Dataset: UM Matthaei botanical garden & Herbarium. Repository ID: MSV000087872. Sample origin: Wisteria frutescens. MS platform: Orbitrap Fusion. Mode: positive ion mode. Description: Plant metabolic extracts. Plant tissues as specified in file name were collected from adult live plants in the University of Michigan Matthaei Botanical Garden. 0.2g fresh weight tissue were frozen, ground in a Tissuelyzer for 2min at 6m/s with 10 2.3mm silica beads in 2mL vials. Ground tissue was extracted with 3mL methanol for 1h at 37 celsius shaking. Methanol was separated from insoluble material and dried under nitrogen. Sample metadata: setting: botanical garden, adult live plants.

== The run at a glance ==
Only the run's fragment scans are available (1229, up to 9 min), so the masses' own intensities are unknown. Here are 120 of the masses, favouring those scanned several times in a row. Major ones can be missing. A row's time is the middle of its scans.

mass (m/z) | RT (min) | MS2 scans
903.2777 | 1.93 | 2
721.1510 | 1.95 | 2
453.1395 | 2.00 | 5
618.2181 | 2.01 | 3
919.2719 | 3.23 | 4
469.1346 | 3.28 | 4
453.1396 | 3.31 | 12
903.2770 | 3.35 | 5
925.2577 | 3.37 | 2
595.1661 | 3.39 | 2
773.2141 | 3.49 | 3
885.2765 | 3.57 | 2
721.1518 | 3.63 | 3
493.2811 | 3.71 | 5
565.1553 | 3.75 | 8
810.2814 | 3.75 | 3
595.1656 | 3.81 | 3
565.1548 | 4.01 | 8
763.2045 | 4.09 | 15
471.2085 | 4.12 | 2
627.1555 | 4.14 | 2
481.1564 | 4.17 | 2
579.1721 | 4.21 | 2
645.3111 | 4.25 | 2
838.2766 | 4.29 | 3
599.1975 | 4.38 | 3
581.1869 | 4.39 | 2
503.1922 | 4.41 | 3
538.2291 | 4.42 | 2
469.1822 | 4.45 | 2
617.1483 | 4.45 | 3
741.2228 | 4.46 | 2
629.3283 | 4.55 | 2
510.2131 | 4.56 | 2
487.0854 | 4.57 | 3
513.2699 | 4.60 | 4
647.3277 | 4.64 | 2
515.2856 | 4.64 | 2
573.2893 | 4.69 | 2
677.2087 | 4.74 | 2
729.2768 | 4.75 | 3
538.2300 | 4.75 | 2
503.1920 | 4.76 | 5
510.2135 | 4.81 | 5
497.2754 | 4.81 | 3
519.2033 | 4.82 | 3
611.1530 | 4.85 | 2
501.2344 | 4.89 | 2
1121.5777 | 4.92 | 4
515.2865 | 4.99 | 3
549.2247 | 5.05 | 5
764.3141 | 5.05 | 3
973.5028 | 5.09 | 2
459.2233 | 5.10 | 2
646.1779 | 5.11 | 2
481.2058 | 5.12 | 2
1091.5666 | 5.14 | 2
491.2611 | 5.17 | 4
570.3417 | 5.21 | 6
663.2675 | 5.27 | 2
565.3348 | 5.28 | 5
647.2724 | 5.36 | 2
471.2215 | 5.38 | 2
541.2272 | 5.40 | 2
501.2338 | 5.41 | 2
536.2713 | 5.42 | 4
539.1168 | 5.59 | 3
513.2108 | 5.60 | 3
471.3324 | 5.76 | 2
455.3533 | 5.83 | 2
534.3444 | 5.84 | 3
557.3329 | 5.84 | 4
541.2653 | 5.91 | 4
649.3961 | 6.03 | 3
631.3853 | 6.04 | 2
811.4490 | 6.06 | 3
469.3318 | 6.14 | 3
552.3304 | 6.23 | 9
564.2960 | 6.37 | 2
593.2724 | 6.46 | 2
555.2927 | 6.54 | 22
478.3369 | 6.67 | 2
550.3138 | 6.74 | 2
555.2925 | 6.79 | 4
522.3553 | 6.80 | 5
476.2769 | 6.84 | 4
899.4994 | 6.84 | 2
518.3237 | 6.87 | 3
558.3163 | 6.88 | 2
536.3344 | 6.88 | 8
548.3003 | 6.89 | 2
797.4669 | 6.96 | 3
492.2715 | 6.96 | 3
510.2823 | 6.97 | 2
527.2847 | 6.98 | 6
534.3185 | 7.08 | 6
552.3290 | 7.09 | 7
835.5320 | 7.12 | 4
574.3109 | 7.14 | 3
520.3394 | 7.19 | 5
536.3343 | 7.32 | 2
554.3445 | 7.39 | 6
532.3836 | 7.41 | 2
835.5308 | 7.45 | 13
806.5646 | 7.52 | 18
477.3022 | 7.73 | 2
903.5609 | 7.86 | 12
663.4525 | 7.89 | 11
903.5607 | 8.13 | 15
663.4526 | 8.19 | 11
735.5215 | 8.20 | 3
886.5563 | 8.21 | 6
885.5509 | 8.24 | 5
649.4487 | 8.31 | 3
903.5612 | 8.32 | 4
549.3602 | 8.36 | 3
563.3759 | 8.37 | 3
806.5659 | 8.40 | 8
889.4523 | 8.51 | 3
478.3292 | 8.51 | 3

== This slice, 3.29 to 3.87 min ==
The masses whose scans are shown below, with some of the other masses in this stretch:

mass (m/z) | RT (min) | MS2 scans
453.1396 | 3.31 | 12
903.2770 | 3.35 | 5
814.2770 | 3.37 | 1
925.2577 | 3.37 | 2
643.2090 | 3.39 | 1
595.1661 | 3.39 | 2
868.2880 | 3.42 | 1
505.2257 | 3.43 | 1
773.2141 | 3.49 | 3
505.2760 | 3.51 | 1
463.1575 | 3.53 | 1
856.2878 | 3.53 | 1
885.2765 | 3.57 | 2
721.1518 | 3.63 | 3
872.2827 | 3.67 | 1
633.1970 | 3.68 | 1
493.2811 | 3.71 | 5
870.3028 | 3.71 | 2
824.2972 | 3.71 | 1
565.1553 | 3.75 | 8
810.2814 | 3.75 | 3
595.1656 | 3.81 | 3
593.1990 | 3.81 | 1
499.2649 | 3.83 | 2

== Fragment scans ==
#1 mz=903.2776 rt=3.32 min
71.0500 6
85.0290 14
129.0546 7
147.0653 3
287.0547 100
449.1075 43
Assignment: Level 2: C39H50O24 | [M+H]+ | CC1OC(OCC2OC(Oc3c(-c4ccc(O)cc4)oc4cc(OC5OC(CO)C(O)C(O)C5OC5OC(C)C(O)C(O)C5O)cc(O)c4c3=O)C(O)C(O)C2O)C(O)C(O)C1O Stereochemistry is not determined. Class: Flavonoids.
Peak assignments:
- 449.1075 C21H21O11+
- 287.0547 C15H11O6+
- 147.0653 C6H11O4+
- 129.0546 C6H9O3+
- 85.0290 C4H5O2+

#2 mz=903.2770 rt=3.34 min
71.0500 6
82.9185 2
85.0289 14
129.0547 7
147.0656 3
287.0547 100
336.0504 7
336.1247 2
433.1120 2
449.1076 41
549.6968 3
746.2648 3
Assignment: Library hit: CC1OC(OCC2OC(Oc3c(-c4ccc(O)cc4)oc4cc(OC5OC(CO)C(O)C(O)C5OC5OC(C)C(O)C(O)C5O)cc(O)c4c3=O)C(O)C(O)C2O)C(O)C(O)C1O; C39H50O24; [M+H]+. Isomers are not excluded. (Phenylpropanoids and polyketides / Flavonoids).
Peak assignments:
- 449.1076 C21H21O11+
- 287.0547 C15H11O6+
- 147.0656 C6H11O4+
- 129.0547 C6H9O3+
- 85.0289 C4H5O2+

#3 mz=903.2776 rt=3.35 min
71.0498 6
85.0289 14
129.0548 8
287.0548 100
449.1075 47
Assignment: [M+H]+ of C39H50O24; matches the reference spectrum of CC1OC(OCC2OC(Oc3c(-c4ccc(O)cc4)oc4cc(OC5OC(CO)C(O)C(O)C5OC5OC(C)C(O)C(O)C5O)cc(O)c4c3=O)C(O)C(O)C2O)C(O)C(O)C1O. A positional isomer or stereoisomer could give the same spectrum. Class: Flavonoids.
Peak assignments:
- 449.1075 C21H21O11+
- 287.0548 C15H11O6+
- 129.0548 C6H9O3+
- 85.0289 C4H5O2+
- 71.0498 C4H7O+

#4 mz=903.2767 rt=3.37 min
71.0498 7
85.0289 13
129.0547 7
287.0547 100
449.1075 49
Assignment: Level 2: C39H50O24 | [M+H]+ | CC1OC(OCC2OC(Oc3c(-c4ccc(O)cc4)oc4cc(OC5OC(CO)C(O)C(O)C5OC5OC(C)C(O)C(O)C5O)cc(O)c4c3=O)C(O)C(O)C2O)C(O)C(O)C1O Stereochemistry is not determined. Belongs to Phenylpropanoids and polyketides > Flavonoids.
Peak assignments:
- 449.1075 C21H21O11+
- 287.0547 C15H11O6+
- 129.0547 C6H9O3+
- 85.0289 C4H5O2+
- 71.0498 C4H7O+

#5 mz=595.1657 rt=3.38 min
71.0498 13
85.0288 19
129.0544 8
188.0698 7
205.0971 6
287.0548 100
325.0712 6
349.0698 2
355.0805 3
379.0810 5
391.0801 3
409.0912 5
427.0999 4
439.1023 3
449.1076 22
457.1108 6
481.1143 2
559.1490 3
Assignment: Ion formula C27H31O15+; adduct and structure open. Estimated probability 1.00. Likely class: Flavonoids.
Peak assignments:
- 457.1108 C23H21O10+
- 449.1076 C21H21O11+
- 427.0999 C22H19O9+
- 325.0712 C18H13O6+
- 287.0548 C15H11O6+
- 129.0544 C6H9O3+
- 85.0288 C4H5O2+
- 71.0498 C4H7O+

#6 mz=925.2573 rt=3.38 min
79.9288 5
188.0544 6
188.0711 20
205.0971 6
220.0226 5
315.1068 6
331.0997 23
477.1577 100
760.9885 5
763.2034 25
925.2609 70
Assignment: Appears at about the same time as scan 1, and the two masses fit one molecule, C39H50O24, as [M+H]+ there and [M+Na]+ here. Without that clue: [M+Na]+ of C39H50O24; a weak lead is CC1OC(OCC2OC(Oc3c(-c4ccc(O)cc4)oc4cc(OC5OC(CO)C(O)C(O)C5O)cc(O)c4c3=O)C(OC3OC(C)C(O)C(O)C3O)C(O)C2O)C(O)C(O)C1O or something close to it. Estimated probability 0.53. Likely class: Flavonoids.
Possible structures for C39H50O24 [M+Na]+ (probability):
- 13% CC1OC(OCC2OC(Oc3c(-c4ccc(O)cc4)oc4cc(OC5OC(CO)C(O)C(O)C5O)cc(O)c4c3=O)C(OC3OC(C)C(O)C(O)C3O)C(O)C2O)C(O)C(O)C1O
- 3% CC1OC(OC2C(C)OC(OCC3OC(Oc4c(-c5ccc(O)cc5)oc5cc(OC6OC(CO)C(O)C(O)C6O)cc(O)c5c4=O)C(O)C(O)C3O)C(O)C2O)C(O)C(O)C1O (in silico)
- 84% other
Peak assignments:
- 925.2609 C39H50NaO24+ precursor
- 763.2034 C33H40NaO19+
- 331.0997 C12H20NaO9+

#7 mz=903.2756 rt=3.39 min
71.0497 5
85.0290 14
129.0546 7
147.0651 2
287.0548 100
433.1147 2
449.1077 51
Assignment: C39H50O24, [M+H]+, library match (level 2). SMILES c1(OC2OC(COC3OC(C)C(O)C(O)C3O)C(O)C(O)C2O)c(-c2ccc(O)cc2)oc2cc(OC3OC(CO)C(O)C(O)C3OC3OC(C)C(O)C(O)C3O)cc(O)c2c1=O A positional isomer or stereoisomer could give the same spectrum. (Flavonoids).
Peak assignments:
- 449.1077 C21H21O11+
- 287.0548 C15H11O6+
- 147.0651 C6H11O4+
- 129.0546 C6H9O3+
- 85.0290 C4H5O2+
- 71.0497 C4H7O+

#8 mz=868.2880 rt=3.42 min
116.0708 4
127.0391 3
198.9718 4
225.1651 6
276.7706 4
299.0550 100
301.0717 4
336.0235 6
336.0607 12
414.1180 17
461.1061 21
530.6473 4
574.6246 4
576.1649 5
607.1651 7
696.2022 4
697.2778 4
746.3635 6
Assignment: Tentative composition C39H50NO21+. Estimated probability 0.75.
Possible structures for C39H49NO21 [M+H]+ (probability):
- 29% CC1OC(OCC2OC(Oc3c(-c4ccc(O)cc4)oc4c(CN5CCCC(O)C5=O)c(O)cc(O)c4c3=O)C(OC3OC(C)C(O)C(O)C3O)C(O)C2O)C(O)C(O)C1O
- 71% other
Peak assignments:
- 696.2022 C27H38NO20+
- 607.1651 C28H31O15+
- 576.1649 C16H34NO21+
- 461.1061 C22H21O11+
- 414.1180 C21H20NO8+
- 336.0607 C19H12O6+•
- 299.0550 C16H11O6+
- 225.1651 C17H21+

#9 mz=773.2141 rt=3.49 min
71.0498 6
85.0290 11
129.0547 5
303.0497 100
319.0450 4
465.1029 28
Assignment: C33H41O21+; most likely C33H40O21 as [M+H]+. No structure assigned. Estimated probability 1.00. Likely class: Flavonoids.
Possible structures for C33H40O21 [M+H]+ (probability):
- 8% CC1OC(OC2C(Oc3c(-c4ccc(O)c(O)c4)oc4cc(OC5OC(CO)C(O)C(O)C5O)cc(O)c4c3=O)OC(CO)C(O)C2O)C(O)C(O)C1O
- 4% CC1OC(OCC2OC(Oc3c(-c4ccc(O)cc4)oc4cc(O)c(OC5OC(CO)C(O)C(O)C5O)c(O)c4c3=O)C(O)C(O)C2O)C(O)C(O)C1O
- 3% CC1OC(OCC2OC(Oc3cc(O)c4c(=O)c(OC5OC(CO)C(O)C(O)C5O)c(-c5ccc(O)c(O)c5)oc4c3)C(O)C(O)C2O)C(O)C(O)C1O
- 85% other
Peak assignments:
- 465.1029 C21H21O12+
- 319.0450 C15H11O8+
- 303.0497 C15H11O7+
- 129.0547 C6H9O3+
- 85.0290 C4H5O2+
- 71.0498 C4H7O+

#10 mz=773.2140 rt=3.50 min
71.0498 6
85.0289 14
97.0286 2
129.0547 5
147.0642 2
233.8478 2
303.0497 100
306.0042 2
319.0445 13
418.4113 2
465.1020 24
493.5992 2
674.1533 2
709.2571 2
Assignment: C33H41O21+; most likely C33H40O21 as [M+H]+. No structure assigned. Estimated probability 0.98. Likely class: Flavonoids.
Possible structures for C33H40O21 [M+H]+ (probability):
- 8% CC1OC(OC2C(Oc3c(-c4ccc(O)c(O)c4)oc4cc(OC5OC(CO)C(O)C(O)C5O)cc(O)c4c3=O)OC(CO)C(O)C2O)C(O)C(O)C1O
- 4% CC1OC(OCC2OC(Oc3c(-c4ccc(O)cc4)oc4cc(O)c(OC5OC(CO)C(O)C(O)C5O)c(O)c4c3=O)C(O)C(O)C2O)C(O)C(O)C1O
- 3% CC1OC(OCC2OC(Oc3cc(O)c4c(=O)c(OC5OC(CO)C(O)C(O)C5O)c(-c5ccc(O)c(O)c5)oc4c3)C(O)C(O)C2O)C(O)C(O)C1O
- 85% other
Peak assignments:
- 465.1020 C21H21O12+
- 319.0445 C15H11O8+
- 303.0497 C15H11O7+
- 129.0547 C6H9O3+
- 85.0289 C4H5O2+
- 71.0498 C4H7O+

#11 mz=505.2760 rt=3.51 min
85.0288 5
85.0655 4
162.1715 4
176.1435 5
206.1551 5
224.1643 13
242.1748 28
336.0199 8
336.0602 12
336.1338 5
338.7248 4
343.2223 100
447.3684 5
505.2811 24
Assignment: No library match. Formula: undetermined. Neutral losses: C6H10O5 to 343.2223. Fragments with one fitting formula: 85.0288 C4H5O2+.

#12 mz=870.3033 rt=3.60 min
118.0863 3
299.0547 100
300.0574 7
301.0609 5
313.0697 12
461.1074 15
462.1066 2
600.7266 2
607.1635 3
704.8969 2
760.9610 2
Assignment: Tentative composition C39H52NO21+. Estimated probability 0.73.
Peak assignments:
- 461.1074 C22H21O11+
- 313.0697 C17H13O6+
- 299.0547 C16H11O6+

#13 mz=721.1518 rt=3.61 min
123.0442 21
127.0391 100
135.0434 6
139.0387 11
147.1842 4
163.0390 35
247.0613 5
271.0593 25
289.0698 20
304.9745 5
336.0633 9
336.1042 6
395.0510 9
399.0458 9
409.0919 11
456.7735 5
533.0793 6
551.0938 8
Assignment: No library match. Tentative formulas, best first: C22H33N4O23+, score 0.15.

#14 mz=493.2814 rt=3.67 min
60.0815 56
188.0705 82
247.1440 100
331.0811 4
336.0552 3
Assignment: Ion formula C28H37N4O4+; adduct and structure open. Estimated probability 0.97.
Peak assignments:
- 247.1440 C14H19N2O2+
- 188.0705 C11H10NO2+
- 60.0815 C3H10N+

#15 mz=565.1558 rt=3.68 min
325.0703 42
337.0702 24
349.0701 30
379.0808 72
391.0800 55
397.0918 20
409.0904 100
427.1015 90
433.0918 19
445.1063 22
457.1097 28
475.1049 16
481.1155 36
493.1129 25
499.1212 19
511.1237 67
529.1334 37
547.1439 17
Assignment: Level 2: Isoschaftoside | C26H28O14 | [M+H]+ | O=c1cc(-c2ccc(O)cc2)oc2c(C3OC(CO)C(O)C(O)C3O)c(O)c(C3OCC(O)C(O)C3O)c(O)c12 The spectrum does not separate it from Schaftoside (O=c1cc(-c2ccc(O)cc2)oc2c(C3OCC(O)C(O)C3O)c(O)c(C3OC(CO)C(O)C(O)C3O)c(O)c12). Class: Phenylpropanoids and polyketides / Flavonoids.
Peak assignments:
- 529.1334 C26H25O12+ (loss of 2 H2O)
- 511.1237 C26H23O11+ (loss of 3 H2O)
- 499.1212 C25H23O11+
- 493.1129 C26H21O10+
- 481.1155 C25H21O10+
- 457.1097 C23H21O10+
- 433.0918 C24H17O8+
- 427.1015 C22H19O9+
- 397.0918 C21H17O8+
- 337.0702 C19H13O6+
- 325.0703 C18H13O6+

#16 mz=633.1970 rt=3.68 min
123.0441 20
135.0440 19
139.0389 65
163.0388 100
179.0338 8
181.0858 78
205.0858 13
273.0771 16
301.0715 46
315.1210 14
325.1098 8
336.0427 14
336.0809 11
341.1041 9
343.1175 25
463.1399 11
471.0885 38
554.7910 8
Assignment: C34H33O12+; most likely C34H32O12 as [M+H]+. No structure assigned. Estimated probability 0.93.
Peak assignments:
- 463.1399 C26H23O8+
- 343.1175 C19H19O6+
- 341.1041 C19H17O6+
- 315.1210 C18H19O5+
- 301.0715 C16H13O6+
- 273.0771 C15H13O5+
- 205.0858 C12H13O3+
- 181.0858 C10H13O3+
- 179.0338 C9H7O4+
- 163.0388 C9H7O3+
- 139.0389 C7H7O3+
- 135.0440 C8H7O2+
- 123.0441 C7H7O2+

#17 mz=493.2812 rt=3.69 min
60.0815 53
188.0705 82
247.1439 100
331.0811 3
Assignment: Ion formula C28H37N4O4+; adduct and structure open. Estimated probability 0.97.
Peak assignments:
- 247.1439 C14H19N2O2+
- 188.0705 C11H10NO2+
- 60.0815 C3H10N+

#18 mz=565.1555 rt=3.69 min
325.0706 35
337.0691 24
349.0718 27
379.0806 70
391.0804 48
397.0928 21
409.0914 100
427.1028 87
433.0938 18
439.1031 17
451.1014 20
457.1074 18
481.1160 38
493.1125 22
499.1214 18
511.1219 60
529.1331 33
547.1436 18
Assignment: C26H28O14, seen as [M+H]+. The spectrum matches Isoschaftoside, c1cc(O)ccc1-c1cc(=O)c2c(O)c(C3OCC(O)C(O)C3O)c(O)c(C3OC(CO)C(O)C(O)C3O)c2o1 (MSI level 2). Ambiguous: Schaftoside (O=c1cc(-c2ccc(O)cc2)oc2c(C3OCC(O)C(O)C3O)c(O)c(C3OC(CO)C(O)C(O)C3O)c(O)c12) fits too. Belongs to Phenylpropanoids and polyketides > Flavonoids.
Peak assignments:
- 529.1331 C26H25O12+ (loss of 2 H2O)
- 511.1219 C26H23O11+ (loss of 3 H2O)
- 499.1214 C25H23O11+
- 493.1125 C26H21O10+
- 481.1160 C25H21O10+
- 451.1014 C24H19O9+
- 439.1031 C23H19O9+
- 433.0938 C24H17O8+
- 427.1028 C22H19O9+
- 397.0928 C21H17O8+
- 337.0691 C19H13O6+
- 325.0706 C18H13O6+

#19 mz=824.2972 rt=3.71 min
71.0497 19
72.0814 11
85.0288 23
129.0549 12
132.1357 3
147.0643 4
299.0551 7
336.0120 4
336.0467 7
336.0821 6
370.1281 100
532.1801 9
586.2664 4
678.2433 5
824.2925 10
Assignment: C38H50NO19+; most likely C38H49NO19 as [M+H]+. No structure assigned. Estimated probability 0.98. Likely class: Flavonoids.
Possible structures for C38H49NO19 [M+H]+ (probability):
- 24% CC1OC(OCC2OC(Oc3c(-c4ccc(O)cc4)oc4c(CN5CCCC5)c(O)cc(O)c4c3=O)C(OC3OC(C)C(O)C(O)C3O)C(O)C2O)C(O)C(O)C1O (in silico)
- 76% other
Peak assignments:
- 824.2925 C38H50NO19+ precursor
- 678.2433 C32H40NO15+
- 532.1801 C26H30NO11+
- 370.1281 C20H20NO6+
- 299.0551 C16H11O6+
- 147.0643 C6H11O4+
- 129.0549 C6H9O3+
- 85.0288 C4H5O2+
- 72.0814 C4H10N+
- 71.0497 C4H7O+

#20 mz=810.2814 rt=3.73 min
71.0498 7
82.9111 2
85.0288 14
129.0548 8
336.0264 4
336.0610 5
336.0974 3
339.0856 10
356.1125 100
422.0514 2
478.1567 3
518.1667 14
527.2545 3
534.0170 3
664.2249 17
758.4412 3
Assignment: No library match. Formula: undetermined. Neutral losses: C6H10O4 to 664.2249. Fragments with one fitting formula: 85.0288 C4H5O2+, 71.0498 C4H7O+.

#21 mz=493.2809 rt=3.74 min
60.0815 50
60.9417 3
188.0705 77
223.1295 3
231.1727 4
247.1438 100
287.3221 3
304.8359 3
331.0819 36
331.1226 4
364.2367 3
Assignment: Ion formula C28H37N4O4+; adduct and structure open. Estimated probability 0.97.
Peak assignments:
- 247.1438 C14H19N2O2+
- 188.0705 C11H10NO2+
- 60.0815 C3H10N+

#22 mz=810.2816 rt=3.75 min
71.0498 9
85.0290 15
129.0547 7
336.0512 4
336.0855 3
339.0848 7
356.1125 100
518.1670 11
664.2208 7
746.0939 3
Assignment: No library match. Formula: undetermined. Fragments with one fitting formula: 85.0290 C4H5O2+, 71.0498 C4H7O+.

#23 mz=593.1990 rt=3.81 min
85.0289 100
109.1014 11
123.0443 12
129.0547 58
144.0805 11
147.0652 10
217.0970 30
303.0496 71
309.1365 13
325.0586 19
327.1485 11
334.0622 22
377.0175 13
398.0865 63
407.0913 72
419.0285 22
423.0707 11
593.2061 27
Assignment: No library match. Formula: undetermined. Fragments with one fitting formula: 144.0805 C10H10N+, 109.1014 C8H13+, 85.0289 C4H5O2+.

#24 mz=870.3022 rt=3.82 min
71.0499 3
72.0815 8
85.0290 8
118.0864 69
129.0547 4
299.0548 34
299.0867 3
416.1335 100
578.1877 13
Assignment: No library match. Formula: undetermined. Fragments with one fitting formula: 118.0864 C5H12NO2+, 85.0290 C4H5O2+, 72.0815 C4H10N+.

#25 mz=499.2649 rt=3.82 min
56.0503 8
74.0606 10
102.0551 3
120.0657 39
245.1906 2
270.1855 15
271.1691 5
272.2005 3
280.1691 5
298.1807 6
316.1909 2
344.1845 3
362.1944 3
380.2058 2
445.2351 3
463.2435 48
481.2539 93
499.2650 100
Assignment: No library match. Tentative formulas, best first: C24H39N2O9+, score 0.67. Assuming C24H39N2O9+: peaks explained: 481.2539 C24H37N2O8+, 463.2435 C24H35N2O7+, 271.1691 C18H23O2+, 270.1855 C18H24NO+, 120.0657 C4H10NO3+, 74.0606 C3H8NO+, 56.0503 C3H6N+. Neutral losses: H2O to 481.2539, 2 H2O to 463.2435.

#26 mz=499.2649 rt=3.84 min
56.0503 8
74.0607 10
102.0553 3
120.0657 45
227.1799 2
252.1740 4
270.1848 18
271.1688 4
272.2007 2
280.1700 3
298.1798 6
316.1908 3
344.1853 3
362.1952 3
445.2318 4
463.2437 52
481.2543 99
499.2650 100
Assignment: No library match. Tentative formulas, best first: C24H39N2O9+, score 0.68. Assuming C24H39N2O9+: fragment formulas: 481.2543 C24H37N2O8+, 463.2437 C24H35N2O7+, 445.2318 C24H33N2O6+, 270.1848 C18H24NO+, 252.1740 C18H22N+, 120.0657 C4H10NO3+, 74.0607 C3H8NO+, 56.0503 C3H6N+. Neutral losses: H2O to 481.2543, 2 H2O to 463.2437.

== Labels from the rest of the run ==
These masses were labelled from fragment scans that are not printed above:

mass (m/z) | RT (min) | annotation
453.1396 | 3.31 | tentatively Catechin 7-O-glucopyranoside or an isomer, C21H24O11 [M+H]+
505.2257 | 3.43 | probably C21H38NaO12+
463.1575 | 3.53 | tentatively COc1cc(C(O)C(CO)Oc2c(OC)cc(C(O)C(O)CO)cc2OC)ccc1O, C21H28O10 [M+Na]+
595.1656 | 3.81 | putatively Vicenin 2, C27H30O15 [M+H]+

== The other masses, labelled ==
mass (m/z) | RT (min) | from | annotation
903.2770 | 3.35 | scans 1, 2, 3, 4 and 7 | putatively CC1OC(OCC2OC(Oc3c(-c4ccc(O)cc4)oc4cc(OC5OC(CO)C(O)C(O)C5OC5OC(C)C(O)C(O)C5O)cc(O)c4c3=O)C(O)C(O)C2O)C(O)C(O)C1O or an isomer, C39H50O24 [M+H]+
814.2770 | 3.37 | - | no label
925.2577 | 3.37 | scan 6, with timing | tentatively CC1OC(OCC2OC(Oc3c(-c4ccc(O)cc4)oc4cc(OC5OC(CO)C(O)C(O)C5O)cc(O)c4c3=O)C(OC3OC(C)C(O)C(O)C3O)C(O)C2O)C(O)C(O)C1O or an isomer, C39H50O24 [M+Na]+, though it may just be [M+Na]+ of the molecule that gives 903.2770 (C39H50O24)
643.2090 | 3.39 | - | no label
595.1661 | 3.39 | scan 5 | C27H31O15+
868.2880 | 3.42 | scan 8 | tentatively C39H50NO21+
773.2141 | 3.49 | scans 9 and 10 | probably C33H40O21 [M+H]+
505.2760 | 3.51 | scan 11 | no label
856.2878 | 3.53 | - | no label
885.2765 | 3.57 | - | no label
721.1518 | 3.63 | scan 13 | no label
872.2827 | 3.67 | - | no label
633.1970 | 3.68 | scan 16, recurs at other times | probably C34H32O12 [M+H]+ (perhaps background, or a peak's tail)
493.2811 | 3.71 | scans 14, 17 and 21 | C28H37N4O4+
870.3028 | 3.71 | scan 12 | tentatively C39H52NO21+
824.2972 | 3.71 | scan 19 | probably C38H49NO19 [M+H]+
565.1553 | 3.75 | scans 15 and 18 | putatively Isoschaftoside or an isomer, C26H28O14 [M+H]+
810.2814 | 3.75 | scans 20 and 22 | no label
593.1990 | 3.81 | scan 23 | no label
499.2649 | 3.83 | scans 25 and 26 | no label